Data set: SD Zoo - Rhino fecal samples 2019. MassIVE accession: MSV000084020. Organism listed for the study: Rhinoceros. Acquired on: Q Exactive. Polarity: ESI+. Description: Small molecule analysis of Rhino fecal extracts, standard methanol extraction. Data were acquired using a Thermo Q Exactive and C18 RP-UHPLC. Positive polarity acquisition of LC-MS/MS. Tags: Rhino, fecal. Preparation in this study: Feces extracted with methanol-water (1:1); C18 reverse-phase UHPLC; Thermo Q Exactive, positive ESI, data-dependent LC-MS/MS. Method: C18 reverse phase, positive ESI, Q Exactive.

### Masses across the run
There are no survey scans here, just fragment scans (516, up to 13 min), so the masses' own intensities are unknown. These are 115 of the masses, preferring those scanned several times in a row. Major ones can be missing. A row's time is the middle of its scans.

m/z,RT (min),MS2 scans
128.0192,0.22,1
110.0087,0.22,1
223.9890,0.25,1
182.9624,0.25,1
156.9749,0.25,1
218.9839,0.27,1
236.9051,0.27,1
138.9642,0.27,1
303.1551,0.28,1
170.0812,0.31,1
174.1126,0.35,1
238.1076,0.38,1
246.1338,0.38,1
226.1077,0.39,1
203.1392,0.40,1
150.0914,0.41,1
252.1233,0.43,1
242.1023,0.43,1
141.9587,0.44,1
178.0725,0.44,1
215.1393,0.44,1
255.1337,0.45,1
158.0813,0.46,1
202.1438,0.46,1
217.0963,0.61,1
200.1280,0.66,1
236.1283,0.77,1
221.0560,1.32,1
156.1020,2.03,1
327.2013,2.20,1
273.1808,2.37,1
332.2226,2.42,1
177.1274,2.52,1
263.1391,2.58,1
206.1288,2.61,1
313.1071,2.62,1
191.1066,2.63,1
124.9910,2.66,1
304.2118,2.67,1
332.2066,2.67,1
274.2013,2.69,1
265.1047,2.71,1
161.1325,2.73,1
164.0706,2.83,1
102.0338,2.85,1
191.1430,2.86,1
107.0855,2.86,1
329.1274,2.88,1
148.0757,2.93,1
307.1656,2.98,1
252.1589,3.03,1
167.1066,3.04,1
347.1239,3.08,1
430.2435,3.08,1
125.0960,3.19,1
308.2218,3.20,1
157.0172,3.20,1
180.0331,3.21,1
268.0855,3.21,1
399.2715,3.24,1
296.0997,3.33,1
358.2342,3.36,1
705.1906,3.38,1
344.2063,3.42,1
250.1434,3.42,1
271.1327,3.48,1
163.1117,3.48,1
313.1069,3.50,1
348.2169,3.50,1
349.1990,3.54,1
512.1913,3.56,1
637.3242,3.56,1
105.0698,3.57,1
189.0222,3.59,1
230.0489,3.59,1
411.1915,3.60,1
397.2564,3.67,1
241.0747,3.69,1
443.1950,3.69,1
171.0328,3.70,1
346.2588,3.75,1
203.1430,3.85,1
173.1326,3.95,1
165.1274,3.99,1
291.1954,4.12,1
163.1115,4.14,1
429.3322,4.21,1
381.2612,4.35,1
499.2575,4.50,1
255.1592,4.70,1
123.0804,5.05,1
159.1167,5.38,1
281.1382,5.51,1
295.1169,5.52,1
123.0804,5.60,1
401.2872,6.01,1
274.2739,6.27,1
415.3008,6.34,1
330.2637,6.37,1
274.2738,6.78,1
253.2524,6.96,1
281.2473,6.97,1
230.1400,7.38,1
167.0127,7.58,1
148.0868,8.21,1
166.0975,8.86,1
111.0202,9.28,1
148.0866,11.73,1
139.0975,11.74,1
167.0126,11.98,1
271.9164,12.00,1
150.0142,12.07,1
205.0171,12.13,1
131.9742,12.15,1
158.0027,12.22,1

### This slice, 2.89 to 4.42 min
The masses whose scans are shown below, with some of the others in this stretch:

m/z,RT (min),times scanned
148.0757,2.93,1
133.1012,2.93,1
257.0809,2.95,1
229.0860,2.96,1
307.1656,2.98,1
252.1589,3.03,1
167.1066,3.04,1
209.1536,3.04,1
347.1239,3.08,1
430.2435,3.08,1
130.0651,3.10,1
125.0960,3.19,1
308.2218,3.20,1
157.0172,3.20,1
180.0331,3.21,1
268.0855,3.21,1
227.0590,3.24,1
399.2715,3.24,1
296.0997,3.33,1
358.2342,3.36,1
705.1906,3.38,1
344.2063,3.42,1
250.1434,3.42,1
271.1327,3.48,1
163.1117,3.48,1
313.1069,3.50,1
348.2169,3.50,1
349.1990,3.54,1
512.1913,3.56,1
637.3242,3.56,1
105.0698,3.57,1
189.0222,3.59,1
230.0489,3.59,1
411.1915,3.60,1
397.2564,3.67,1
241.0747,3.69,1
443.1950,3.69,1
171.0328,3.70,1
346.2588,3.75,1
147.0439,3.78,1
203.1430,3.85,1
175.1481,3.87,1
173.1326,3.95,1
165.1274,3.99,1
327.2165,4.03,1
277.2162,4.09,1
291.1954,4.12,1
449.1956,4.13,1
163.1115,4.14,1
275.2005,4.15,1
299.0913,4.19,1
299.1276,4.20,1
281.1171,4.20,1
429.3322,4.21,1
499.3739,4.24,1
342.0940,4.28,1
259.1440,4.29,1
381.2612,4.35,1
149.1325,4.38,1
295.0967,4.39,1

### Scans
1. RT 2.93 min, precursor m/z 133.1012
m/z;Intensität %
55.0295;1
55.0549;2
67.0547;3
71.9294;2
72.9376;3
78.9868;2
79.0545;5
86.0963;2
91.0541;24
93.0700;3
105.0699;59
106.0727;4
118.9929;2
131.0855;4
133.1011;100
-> Composition C10H13+; not identified further. Estimated probability 1.00.
Peak formulas, by exact mass:
  67.0547: C5H7+ (loss of C5H6)
  79.0545: C6H7+ (loss of C4H6)
  91.0541: C7H7+ (loss of C3H6)
  93.0700: C7H9+ (loss of C3H4)
  105.0699: C8H9+ (loss of C2H4)
  133.1011: precursor

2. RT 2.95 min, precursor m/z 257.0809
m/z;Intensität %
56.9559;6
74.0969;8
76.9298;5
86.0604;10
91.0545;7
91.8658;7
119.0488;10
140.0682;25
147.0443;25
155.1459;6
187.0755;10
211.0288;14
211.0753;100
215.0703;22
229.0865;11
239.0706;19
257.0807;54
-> Composition C15H13O4+; not identified further. Estimated probability 1.00.
Peak formulas, by exact mass:
  91.0545: C7H7+ (loss of C8H6O4)
  119.0488: C8H7O+ (loss of C7H6O3)
  147.0443: C9H7O2+ (loss of C6H6O2)
  187.0755: C12H11O2+ (loss of C3H2O2)
  211.0753: C14H11O2+ (loss of CH2O2)
  215.0703: C13H11O3+ (loss of C2H2O)
  229.0865: C14H13O3+ (loss of CO)
  239.0706: C15H11O3+ (loss of H2O)
  257.0807: precursor

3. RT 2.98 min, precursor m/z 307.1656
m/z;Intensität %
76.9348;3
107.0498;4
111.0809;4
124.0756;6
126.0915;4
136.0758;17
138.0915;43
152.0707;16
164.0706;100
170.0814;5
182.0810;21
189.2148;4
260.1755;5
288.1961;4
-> Composition C16H23N2O4+; not identified further. Estimated probability 0.99.
Peak formulas, by exact mass:
  111.0809: C7H11O+ (loss of C9H12N2O3)
  124.0756: C7H10NO+ (loss of C9H13NO3)
  136.0758: C8H10NO+ (loss of C8H13NO3)
  138.0915: C8H12NO+ (loss of C8H11NO3)
  152.0707: C8H10NO2+ (loss of C8H13NO2)
  164.0706: C9H10NO2+ (loss of C7H13NO2)
  170.0814: C8H12NO3+ (loss of C8H11NO)
  182.0810: C9H12NO3+ (loss of C7H11NO)

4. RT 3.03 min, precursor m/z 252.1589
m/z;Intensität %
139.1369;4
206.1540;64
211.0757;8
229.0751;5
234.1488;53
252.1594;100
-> Composition C14H22NO3+; not identified further. Estimated probability 0.99.
Peak formulas, by exact mass:
  206.1540: C13H20NO+ (loss of CH2O2)
  234.1488: C14H20NO2+ (loss of H2O)
  252.1594: precursor

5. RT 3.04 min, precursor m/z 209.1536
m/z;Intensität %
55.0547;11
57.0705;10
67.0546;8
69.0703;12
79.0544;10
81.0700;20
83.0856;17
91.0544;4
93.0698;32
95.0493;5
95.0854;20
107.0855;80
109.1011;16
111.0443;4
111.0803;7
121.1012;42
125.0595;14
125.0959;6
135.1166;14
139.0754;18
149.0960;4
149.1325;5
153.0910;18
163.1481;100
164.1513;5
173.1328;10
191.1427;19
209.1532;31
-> Composition C13H21O2+; not identified further. Estimated probability 1.00.
Peak formulas, by exact mass:
  55.0547: C4H7+ (loss of C9H14O2)
  57.0705: C4H9+ (loss of C9H12O2)
  67.0546: C5H7+ (loss of C8H14O2)
  69.0703: C5H9+ (loss of C8H12O2)
  79.0544: C6H7+ (loss of C7H14O2)
  81.0700: C6H9+ (loss of C7H12O2)
  83.0856: C6H11+ (loss of C7H10O2)
  93.0698: C7H9+ (loss of C6H12O2)
  95.0493: C6H7O+ (loss of C7H14O)
  95.0854: C7H11+ (loss of C6H10O2)
  107.0855: C8H11+ (loss of C5H10O2)
  109.1011: C8H13+ (loss of C5H8O2)
  111.0803: C7H11O+ (loss of C6H10O)
  121.1012: C9H13+ (loss of C4H8O2)
  125.0595: C7H9O2+ (loss of C6H12)
  125.0959: C8H13O+ (loss of C5H8O)
  135.1166: C10H15+ (loss of C3H6O2)
  139.0754: C8H11O2+ (loss of C5H10)
  149.1325: C11H17+ (loss of C2H4O2)
  153.0910: C9H13O2+ (loss of C4H8)
  163.1481: C12H19+ (loss of CH2O2)
  173.1328: C13H17+ (loss of 2 H2O)
  191.1427: C13H19O+ (loss of H2O)
  209.1532: precursor

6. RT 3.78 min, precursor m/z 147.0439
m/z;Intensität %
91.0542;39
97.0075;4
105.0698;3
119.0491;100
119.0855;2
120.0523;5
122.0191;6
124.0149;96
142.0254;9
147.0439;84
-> Composition C9H7O2+; not identified further. Estimated probability 0.98.
Peak formulas, by exact mass:
  91.0542: C7H7+ (loss of C2O2)
  119.0491: C8H7O+ (loss of CO)
  147.0439: precursor

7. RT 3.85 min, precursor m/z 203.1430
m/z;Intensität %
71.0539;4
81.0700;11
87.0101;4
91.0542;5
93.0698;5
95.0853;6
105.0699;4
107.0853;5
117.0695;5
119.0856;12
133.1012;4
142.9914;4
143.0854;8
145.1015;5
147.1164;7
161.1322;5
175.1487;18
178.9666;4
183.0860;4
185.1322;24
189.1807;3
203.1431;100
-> Composition C14H19O+; not identified further. Estimated probability 1.00.
Peak formulas, by exact mass:
  81.0700: C6H9+ (loss of C8H10O)
  91.0542: C7H7+ (loss of C7H12O)
  93.0698: C7H9+ (loss of C7H10O)
  95.0853: C7H11+ (loss of C7H8O)
  105.0699: C8H9+ (loss of C6H10O)
  107.0853: C8H11+ (loss of C6H8O)
  117.0695: C9H9+ (loss of C5H10O)
  119.0856: C9H11+ (loss of C5H8O)
  133.1012: C10H13+ (loss of C4H6O)
  143.0854: C11H11+ (loss of C3H8O)
  145.1015: C11H13+ (loss of C3H6O)
  147.1164: C11H15+ (loss of C3H4O)
  161.1322: C12H17+ (loss of C2H2O)
  175.1487: C13H19+ (loss of CO)
  185.1322: C14H17+ (loss of H2O)
  203.1431: precursor

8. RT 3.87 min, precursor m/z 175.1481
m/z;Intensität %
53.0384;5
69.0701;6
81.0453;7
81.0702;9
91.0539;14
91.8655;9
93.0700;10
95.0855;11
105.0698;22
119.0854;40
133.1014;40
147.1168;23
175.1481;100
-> Composition C13H19+; not identified further. Estimated probability 1.00.
Peak formulas, by exact mass:
  53.0384: C4H5+ (loss of C9H14)
  69.0701: C5H9+ (loss of C8H10)
  81.0702: C6H9+ (loss of C7H10)
  91.0539: C7H7+ (loss of C6H12)
  93.0700: C7H9+ (loss of C6H10)
  95.0855: C7H11+ (loss of C6H8)
  105.0698: C8H9+ (loss of C5H10)
  119.0854: C9H11+ (loss of C4H8)
  133.1014: C10H13+ (loss of C3H6)
  147.1168: C11H15+ (loss of C2H4)
  175.1481: precursor

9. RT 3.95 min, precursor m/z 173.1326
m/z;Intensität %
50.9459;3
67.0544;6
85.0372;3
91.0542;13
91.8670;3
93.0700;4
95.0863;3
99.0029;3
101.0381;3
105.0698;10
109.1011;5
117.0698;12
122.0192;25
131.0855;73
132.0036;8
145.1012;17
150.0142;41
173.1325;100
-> Composition C13H17+; not identified further. Estimated probability 0.95.
Ranked candidates for C13H18O [M+H-H2O]+:
  1,4,4-trimethyl-2,3-dihydronaphthalen-1-ol, CC1(C)CCC(C)(O)c2ccccc21 (6%)
  2-(5,6,7,8-tetrahydronaphthalen-2-yl)propan-2-ol, CC(C)(O)c1ccc2c(c1)CCCC2 (4%)
  2-(5,6,7,8-tetrahydronaphthalen-1-yl)propan-2-ol, CC(C)(O)c1cccc2c1CCCC2 (3%)
  other (87%)
Peak formulas, by exact mass:
  67.0544: C5H7+ (loss of C8H10)
  91.0542: C7H7+ (loss of C6H10)
  93.0700: C7H9+ (loss of C6H8)
  95.0863: C7H11+ (loss of C6H6)
  101.0381: C8H5+ (loss of C5H12)
  105.0698: C8H9+ (loss of C5H8)
  109.1011: C8H13+ (loss of C5H4)
  117.0698: C9H9+ (loss of C4H8)
  131.0855: C10H11+ (loss of C3H6)
  145.1012: C11H13+ (loss of C2H4)
  173.1325: precursor

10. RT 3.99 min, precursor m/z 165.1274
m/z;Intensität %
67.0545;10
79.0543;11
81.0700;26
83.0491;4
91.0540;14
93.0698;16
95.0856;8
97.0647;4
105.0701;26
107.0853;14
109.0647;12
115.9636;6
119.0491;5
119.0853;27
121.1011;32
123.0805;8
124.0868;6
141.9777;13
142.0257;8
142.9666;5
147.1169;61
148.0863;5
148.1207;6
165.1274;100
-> Composition C11H17O+; not identified further. Estimated probability 1.00.
Peak formulas, by exact mass:
  67.0545: C5H7+ (loss of C6H10O)
  79.0543: C6H7+ (loss of C5H10O)
  81.0700: C6H9+ (loss of C5H8O)
  83.0491: C5H7O+ (loss of C6H10)
  91.0540: C7H7+ (loss of C4H10O)
  93.0698: C7H9+ (loss of C4H8O)
  95.0856: C7H11+ (loss of C4H6O)
  97.0647: C6H9O+ (loss of C5H8)
  105.0701: C8H9+ (loss of C3H8O)
  107.0853: C8H11+ (loss of C3H6O)
  109.0647: C7H9O+ (loss of C4H8)
  119.0853: C9H11+ (loss of C2H6O)
  121.1011: C9H13+ (loss of C2H4O)
  123.0805: C8H11O+ (loss of C3H6)
  147.1169: C11H15+ (loss of H2O)
  165.1274: precursor

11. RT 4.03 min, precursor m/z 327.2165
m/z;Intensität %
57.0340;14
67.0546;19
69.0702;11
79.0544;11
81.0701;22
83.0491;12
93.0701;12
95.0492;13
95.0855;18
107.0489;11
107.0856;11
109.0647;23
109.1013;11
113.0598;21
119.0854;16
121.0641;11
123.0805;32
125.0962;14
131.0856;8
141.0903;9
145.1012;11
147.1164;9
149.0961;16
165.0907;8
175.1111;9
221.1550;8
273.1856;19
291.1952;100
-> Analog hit: FA 18:2;O3 | [M+H-H2O]+ | delta +15.9949 | +O. Ion formula C18H31O5+. The link is tentative.
Peak formulas, by exact mass:
  67.0546: C5H7+
  69.0702: C5H9+
  79.0544: C6H7+
  81.0701: C6H9+
  83.0491: C5H7O+
  93.0701: C7H9+
  95.0492: C6H7O+
  95.0855: C7H11+
  107.0489: C7H7O+
  107.0856: C8H11+
  109.0647: C7H9O+
  109.1013: C8H13+
  113.0598: C6H9O2+
  119.0854: C9H11+
  121.0641: C8H9O+
  123.0805: C8H11O+
  125.0962: C8H13O+
  131.0856: C10H11+
  141.0903: C8H13O2+ (loss of C10H18O3)
  145.1012: C11H13+
  147.1164: C11H15+ (loss of C7H16O5)
  149.0961: C10H13O+ (loss of C8H18O4)
  165.0907: C10H13O2+ (loss of C8H18O3)
  175.1111: C12H15O+
  273.1856: C18H25O2+ (loss of 3 H2O)
  291.1952: C18H27O3+ (loss of 2 H2O)

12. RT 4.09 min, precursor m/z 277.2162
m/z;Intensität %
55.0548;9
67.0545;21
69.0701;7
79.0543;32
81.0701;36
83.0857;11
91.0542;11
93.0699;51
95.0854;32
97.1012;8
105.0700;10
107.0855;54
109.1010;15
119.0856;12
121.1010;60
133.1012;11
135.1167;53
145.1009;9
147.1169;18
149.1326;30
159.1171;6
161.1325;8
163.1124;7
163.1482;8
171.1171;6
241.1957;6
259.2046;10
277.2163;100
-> Composition C18H29O2+; not identified further. Estimated probability 1.00.
Peak formulas, by exact mass:
  55.0548: C4H7+
  67.0545: C5H7+
  69.0701: C5H9+
  79.0543: C6H7+ (loss of C12H22O2)
  81.0701: C6H9+ (loss of C12H20O2)
  83.0857: C6H11+ (loss of C12H18O2)
  91.0542: C7H7+ (loss of C11H22O2)
  93.0699: C7H9+ (loss of C11H20O2)
  95.0854: C7H11+ (loss of C11H18O2)
  97.1012: C7H13+ (loss of C11H16O2)
  105.0700: C8H9+ (loss of C10H20O2)
  107.0855: C8H11+ (loss of C10H18O2)
  109.1010: C8H13+ (loss of C10H16O2)
  119.0856: C9H11+ (loss of C9H18O2)
  121.1010: C9H13+ (loss of C9H16O2)
  133.1012: C10H13+ (loss of C8H16O2)
  135.1167: C10H15+ (loss of C8H14O2)
  145.1009: C11H13+ (loss of C7H16O2)
  147.1169: C11H15+ (loss of C7H14O2)
  149.1326: C11H17+ (loss of C7H12O2)
  159.1171: C12H15+ (loss of C6H14O2)
  161.1325: C12H17+ (loss of C6H12O2)
  163.1124: C11H15O+ (loss of C7H14O)
  163.1482: C12H19+ (loss of C6H10O2)
  241.1957: C18H25+ (loss of 2 H2O)
  277.2163: precursor

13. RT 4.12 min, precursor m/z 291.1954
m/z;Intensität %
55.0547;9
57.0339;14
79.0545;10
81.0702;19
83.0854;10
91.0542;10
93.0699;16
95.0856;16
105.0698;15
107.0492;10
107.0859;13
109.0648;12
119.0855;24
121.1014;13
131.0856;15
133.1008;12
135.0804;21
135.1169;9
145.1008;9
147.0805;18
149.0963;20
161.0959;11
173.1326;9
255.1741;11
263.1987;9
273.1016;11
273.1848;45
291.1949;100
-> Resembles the [M+H-2H2O]+ spectrum of FA 18:2;O3 (m/z 293.2111); the precursor differs by -H2. Ion formula C18H27O3+. The link is tentative.
Peak formulas, by exact mass:
  55.0547: C4H7+
  79.0545: C6H7+
  81.0702: C6H9+
  83.0854: C6H11+
  91.0542: C7H7+
  93.0699: C7H9+ (loss of C11H18O3)
  95.0856: C7H11+ (loss of C11H16O3)
  105.0698: C8H9+ (loss of C10H18O3)
  107.0492: C7H7O+ (loss of C11H20O2)
  107.0859: C8H11+ (loss of C10H16O3)
  109.0648: C7H9O+ (loss of C11H18O2)
  119.0855: C9H11+ (loss of C9H16O3)
  121.1014: C9H13+ (loss of C9H14O3)
  131.0856: C10H11+ (loss of C8H16O3)
  133.1008: C10H13+ (loss of C8H14O3)
  135.0804: C9H11O+ (loss of C9H16O2)
  135.1169: C10H15+ (loss of C8H12O3)
  145.1008: C11H13+ (loss of C7H14O3)
  147.0805: C10H11O+ (loss of C8H16O2)
  149.0963: C10H13O+ (loss of C8H14O2)
  161.0959: C11H13O+ (loss of C7H14O2)
  173.1326: C13H17+ (loss of C5H10O3)
  255.1741: C18H23O+ (loss of 2 H2O)
  273.1848: C18H25O2+ (loss of H2O)
  291.1949: precursor

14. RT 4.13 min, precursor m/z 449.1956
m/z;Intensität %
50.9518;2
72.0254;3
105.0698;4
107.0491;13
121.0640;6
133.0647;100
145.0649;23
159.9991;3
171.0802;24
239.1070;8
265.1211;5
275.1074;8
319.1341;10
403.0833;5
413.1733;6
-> Ion C27H29O6+, likely [M+H]+ of C27H28O6; structure open. Estimated probability 0.90.
Peak formulas, by exact mass:
  105.0698: C8H9+
  107.0491: C7H7O+
  121.0640: C8H9O+
  133.0647: C9H9O+
  145.0649: C10H9O+
  171.0802: C12H11O+
  239.1070: C16H15O2+
  275.1074: C19H15O2+ (loss of C8H14O4)

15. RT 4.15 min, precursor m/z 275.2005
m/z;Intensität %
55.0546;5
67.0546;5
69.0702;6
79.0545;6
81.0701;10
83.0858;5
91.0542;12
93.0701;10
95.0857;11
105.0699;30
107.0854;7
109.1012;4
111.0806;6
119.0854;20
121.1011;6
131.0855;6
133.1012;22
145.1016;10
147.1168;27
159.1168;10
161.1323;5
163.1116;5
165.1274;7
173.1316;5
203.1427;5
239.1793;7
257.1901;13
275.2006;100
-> Composition C18H27O2+; not identified further. Estimated probability 1.00.
Peak formulas, by exact mass:
  55.0546: C4H7+
  67.0546: C5H7+
  69.0702: C5H9+
  79.0545: C6H7+ (loss of C12H20O2)
  81.0701: C6H9+ (loss of C12H18O2)
  83.0858: C6H11+ (loss of C12H16O2)
  91.0542: C7H7+ (loss of C11H20O2)
  93.0701: C7H9+ (loss of C11H18O2)
  95.0857: C7H11+ (loss of C11H16O2)
  105.0699: C8H9+ (loss of C10H18O2)
  107.0854: C8H11+ (loss of C10H16O2)
  109.1012: C8H13+ (loss of C10H14O2)
  111.0806: C7H11O+ (loss of C11H16O)
  119.0854: C9H11+ (loss of C9H16O2)
  121.1011: C9H13+ (loss of C9H14O2)
  131.0855: C10H11+ (loss of C8H16O2)
  133.1012: C10H13+ (loss of C8H14O2)
  145.1016: C11H13+ (loss of C7H14O2)
  147.1168: C11H15+ (loss of C7H12O2)
  159.1168: C12H15+ (loss of C6H12O2)
  161.1323: C12H17+ (loss of C6H10O2)
  163.1116: C11H15O+ (loss of C7H12O)
  165.1274: C11H17O+ (loss of C7H10O)
  173.1316: C13H17+ (loss of C5H10O2)
  203.1427: C14H19O+ (loss of C4H8O)
  239.1793: C18H23+ (loss of 2 H2O)
  257.1901: C18H25O+ (loss of H2O)
  275.2006: precursor

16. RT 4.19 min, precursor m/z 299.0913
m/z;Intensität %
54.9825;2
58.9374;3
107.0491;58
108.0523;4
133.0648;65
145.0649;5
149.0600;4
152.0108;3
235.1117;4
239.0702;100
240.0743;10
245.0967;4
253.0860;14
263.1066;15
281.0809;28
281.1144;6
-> Ion C17H15O5+, likely [M+H]+ of C17H14O5; structure open. Estimated probability 0.72.
Ranked candidates for C17H14O5 [M+H]+:
  O=C1C=C(c2ccc(O)cc2O)C(Cc2ccc(O)cc2)O1 (13%)
  other (87%)
Peak formulas, by exact mass:
  107.0491: C7H7O+ (loss of C10H8O4)
  133.0648: C9H9O+ (loss of C8H6O4)
  145.0649: C10H9O+ (loss of C7H6O4)
  239.0702: C15H11O3+ (loss of C2H4O2)
  253.0860: C16H13O3+ (loss of CH2O2)
  281.0809: C17H13O4+ (loss of H2O)

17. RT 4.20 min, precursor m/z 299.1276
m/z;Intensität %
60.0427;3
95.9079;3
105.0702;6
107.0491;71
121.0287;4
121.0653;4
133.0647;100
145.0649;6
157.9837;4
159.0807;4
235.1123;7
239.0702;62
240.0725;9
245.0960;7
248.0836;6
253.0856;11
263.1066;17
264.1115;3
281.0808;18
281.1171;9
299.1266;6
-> [M+H]+ of C18H18O4. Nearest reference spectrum Enterolactone, O=C1OCC(Cc2cccc(O)c2)C1Cc1cccc(O)c1; the fit is partial, so an isomer is as likely. Compound class: Lignans, neolignans and related compounds > Furanoid lignans.
Peak formulas, by exact mass:
  105.0702: C8H9+ (loss of C10H10O4)
  107.0491: C7H7O+ (loss of C11H12O3)
  121.0287: C7H5O2+ (loss of C11H14O2)
  121.0653: C8H9O+ (loss of C10H10O3)
  133.0647: C9H9O+ (loss of C9H10O3)
  145.0649: C10H9O+ (loss of C8H10O3)
  159.0807: C11H11O+ (loss of C7H8O3)
  235.1123: C17H15O+ (loss of CH2O2 + H2O)
  245.0960: C18H13O+ (loss of 3 H2O)
  263.1066: C18H15O2+ (loss of 2 H2O)
  281.1171: C18H17O3+ (loss of H2O)
  299.1266: precursor

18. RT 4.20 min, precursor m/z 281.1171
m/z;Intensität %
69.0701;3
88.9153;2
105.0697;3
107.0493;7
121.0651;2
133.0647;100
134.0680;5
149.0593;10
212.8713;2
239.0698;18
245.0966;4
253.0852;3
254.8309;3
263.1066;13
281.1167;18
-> Comes out with scan 17, and together they fit one molecule, C18H18O4, as [M+H]+ there and [M+H-H2O]+ here. The ion is then C18H17O3+.
Peak formulas, by exact mass:
  107.0493: C7H7O+ (loss of C11H10O2)
  133.0647: C9H9O+ (loss of C9H8O2)
  149.0593: C9H9O2+ (loss of C9H8O)
  239.0698: C15H11O3+ (loss of C3H6)
  245.0966: C18H13O+ (loss of 2 H2O)
  263.1066: C18H15O2+ (loss of H2O)
  281.1167: precursor

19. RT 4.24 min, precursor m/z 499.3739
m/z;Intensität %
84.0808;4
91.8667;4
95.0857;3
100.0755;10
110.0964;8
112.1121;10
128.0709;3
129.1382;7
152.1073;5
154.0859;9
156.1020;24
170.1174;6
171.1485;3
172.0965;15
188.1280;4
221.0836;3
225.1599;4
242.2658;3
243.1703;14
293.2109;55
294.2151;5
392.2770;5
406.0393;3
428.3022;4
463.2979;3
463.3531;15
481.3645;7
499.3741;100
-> Composition C27H51N2O6+; not identified further. Estimated probability 0.95. Class: Fatty Acyls.
Peak formulas, by exact mass:
  84.0808: C5H10N+
  95.0857: C7H11+
  100.0755: C5H10NO+
  110.0964: C7H12N+
  112.1121: C7H14N+
  128.0709: C6H10NO2+
  129.1382: C7H17N2+
  152.1073: C9H14NO+
  154.0859: C8H12NO2+
  156.1020: C8H14NO2+
  170.1174: C9H16NO2+
  171.1485: C9H19N2O+
  172.0965: C8H14NO3+
  188.1280: C9H18NO3+
  225.1599: C12H21N2O2+
  243.1703: C12H23N2O3+
  293.2109: C18H29O3+
  463.3531: C27H47N2O4+ (loss of 2 H2O)
  481.3645: C27H49N2O5+ (loss of H2O)
  499.3741: precursor

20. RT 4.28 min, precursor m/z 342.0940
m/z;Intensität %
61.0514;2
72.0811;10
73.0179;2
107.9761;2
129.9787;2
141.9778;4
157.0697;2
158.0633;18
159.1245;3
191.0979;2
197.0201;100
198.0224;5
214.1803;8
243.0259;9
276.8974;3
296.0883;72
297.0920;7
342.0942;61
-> Ion C14H20N3O3S2+, likely [M+H]+ of C14H19N3O3S2; structure open. Estimated probability 0.97. Class: Carboxylic acids and derivatives.
Ranked candidates for C14H19N3O3S2 [M+H]+:
  CCc1nc(C2=NC(C(=O)NC(C(=O)O)C(C)C)CS2)cs1 (in silico) (11%)
  other (89%)
Peak formulas, by exact mass:
  72.0811: C4H10N+
  141.9778: C5H4NS2+
  158.0633: C7H12NOS+ (loss of C7H8N2O2S)
  197.0201: C8H9N2S2+ (loss of C6H11NO3)
  243.0259: C9H11N2O2S2+ (loss of C5H9NO)
  296.0883: C13H18N3OS2+ (loss of CH2O2)
  342.0942: precursor

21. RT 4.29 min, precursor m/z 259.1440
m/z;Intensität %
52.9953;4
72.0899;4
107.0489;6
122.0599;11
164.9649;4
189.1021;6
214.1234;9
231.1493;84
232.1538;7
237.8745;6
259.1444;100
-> Composition C15H19N2O2+; not identified further. Estimated probability 1.00.
Peak formulas, by exact mass:
  107.0489: C7H7O+ (loss of C8H12N2O)
  122.0599: C7H8NO+ (loss of C8H11NO)
  189.1021: C11H13N2O+ (loss of C4H6O)
  214.1234: C14H16NO+ (loss of CH3NO)
  231.1493: C14H19N2O+ (loss of CO)
  259.1444: precursor

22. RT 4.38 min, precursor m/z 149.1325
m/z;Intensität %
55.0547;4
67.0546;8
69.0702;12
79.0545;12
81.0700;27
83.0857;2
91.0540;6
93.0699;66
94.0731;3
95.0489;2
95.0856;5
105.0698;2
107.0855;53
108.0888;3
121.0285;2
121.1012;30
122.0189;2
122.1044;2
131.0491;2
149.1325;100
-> Composition C11H17+; not identified further. Estimated probability 1.00.
Peak formulas, by exact mass:
  55.0547: C4H7+ (loss of C7H10)
  67.0546: C5H7+ (loss of C6H10)
  69.0702: C5H9+ (loss of C6H8)
  79.0545: C6H7+ (loss of C5H10)
  81.0700: C6H9+ (loss of C5H8)
  91.0540: C7H7+ (loss of C4H10)
  93.0699: C7H9+ (loss of C4H8)
  95.0856: C7H11+ (loss of C4H6)
  107.0855: C8H11+ (loss of C3H6)
  121.1012: C9H13+ (loss of C2H4)
  149.1325: precursor

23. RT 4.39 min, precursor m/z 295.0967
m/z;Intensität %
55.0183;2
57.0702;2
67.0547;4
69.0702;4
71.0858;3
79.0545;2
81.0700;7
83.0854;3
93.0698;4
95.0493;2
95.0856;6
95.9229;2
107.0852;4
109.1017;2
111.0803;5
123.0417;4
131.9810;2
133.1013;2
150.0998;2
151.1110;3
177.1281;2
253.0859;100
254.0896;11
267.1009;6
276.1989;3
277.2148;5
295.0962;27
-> Composition C18H15O4+; not identified further. Estimated probability 0.92.
Peak formulas, by exact mass:
  81.0700: C6H9+
  93.0698: C7H9+
  253.0859: C16H13O3+ (loss of C2H2O)
  267.1009: C17H15O3+ (loss of CO)
  295.0962: precursor

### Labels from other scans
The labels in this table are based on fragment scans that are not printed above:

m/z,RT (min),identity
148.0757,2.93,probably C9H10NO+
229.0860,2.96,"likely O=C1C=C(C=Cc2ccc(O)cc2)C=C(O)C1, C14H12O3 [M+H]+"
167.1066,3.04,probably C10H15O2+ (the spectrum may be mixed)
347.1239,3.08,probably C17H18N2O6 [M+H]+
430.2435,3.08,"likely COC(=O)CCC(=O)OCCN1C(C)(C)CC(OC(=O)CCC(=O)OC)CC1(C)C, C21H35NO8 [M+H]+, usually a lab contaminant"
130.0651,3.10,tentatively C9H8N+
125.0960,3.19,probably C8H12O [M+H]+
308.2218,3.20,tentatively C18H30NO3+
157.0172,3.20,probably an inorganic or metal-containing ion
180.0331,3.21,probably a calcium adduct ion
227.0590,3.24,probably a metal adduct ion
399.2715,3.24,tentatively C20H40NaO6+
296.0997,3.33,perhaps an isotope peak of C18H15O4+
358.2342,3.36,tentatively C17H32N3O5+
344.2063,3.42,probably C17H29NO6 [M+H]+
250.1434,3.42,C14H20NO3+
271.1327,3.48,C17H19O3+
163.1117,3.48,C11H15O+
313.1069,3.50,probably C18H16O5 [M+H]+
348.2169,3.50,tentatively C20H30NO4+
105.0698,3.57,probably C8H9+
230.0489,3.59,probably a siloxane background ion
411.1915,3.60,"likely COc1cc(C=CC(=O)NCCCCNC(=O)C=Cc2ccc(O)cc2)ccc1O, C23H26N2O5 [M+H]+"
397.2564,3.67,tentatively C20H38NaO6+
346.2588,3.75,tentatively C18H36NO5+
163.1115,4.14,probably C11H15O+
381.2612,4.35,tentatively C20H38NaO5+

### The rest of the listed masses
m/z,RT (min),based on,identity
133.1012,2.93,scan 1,C10H13+
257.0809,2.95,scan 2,C15H13O4+
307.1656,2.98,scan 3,C16H23N2O4+
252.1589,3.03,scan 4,C14H22NO3+
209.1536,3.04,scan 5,C13H21O2+
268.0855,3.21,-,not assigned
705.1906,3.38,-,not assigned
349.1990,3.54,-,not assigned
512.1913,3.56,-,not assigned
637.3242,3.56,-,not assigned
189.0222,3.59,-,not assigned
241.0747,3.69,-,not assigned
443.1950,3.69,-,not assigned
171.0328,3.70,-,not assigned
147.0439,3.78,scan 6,C9H7O2+
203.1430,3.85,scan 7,C14H19O+
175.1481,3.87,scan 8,C13H19+
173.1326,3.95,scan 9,C13H17+
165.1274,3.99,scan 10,C11H17O+
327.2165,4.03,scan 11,C18H31O5+
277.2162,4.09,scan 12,C18H29O2+
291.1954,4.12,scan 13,C18H27O3+
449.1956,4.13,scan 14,probably C27H28O6 [M+H]+
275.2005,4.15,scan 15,C18H27O2+
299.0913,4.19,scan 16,probably C17H14O5 [M+H]+
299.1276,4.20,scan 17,"tentatively Enterolactone or an isomer, C18H18O4 [M+H]+"
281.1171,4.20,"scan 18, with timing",probably [M+H-H2O]+ of the molecule that gives 299.1276 (tentatively Enterolactone or an isomer)
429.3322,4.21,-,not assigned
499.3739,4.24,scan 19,C27H51N2O6+
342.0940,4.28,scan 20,probably C14H19N3O3S2 [M+H]+
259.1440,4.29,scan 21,C15H19N2O2+
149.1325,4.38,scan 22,C11H17+
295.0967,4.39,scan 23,C18H15O4+

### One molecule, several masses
- At 4.20 min, 2 masses probably come from one molecule, tentatively Enterolactone or an isomer (C18H18O4): 299.1276 [M+H]+ and 281.1171 [M+H-H2O]+.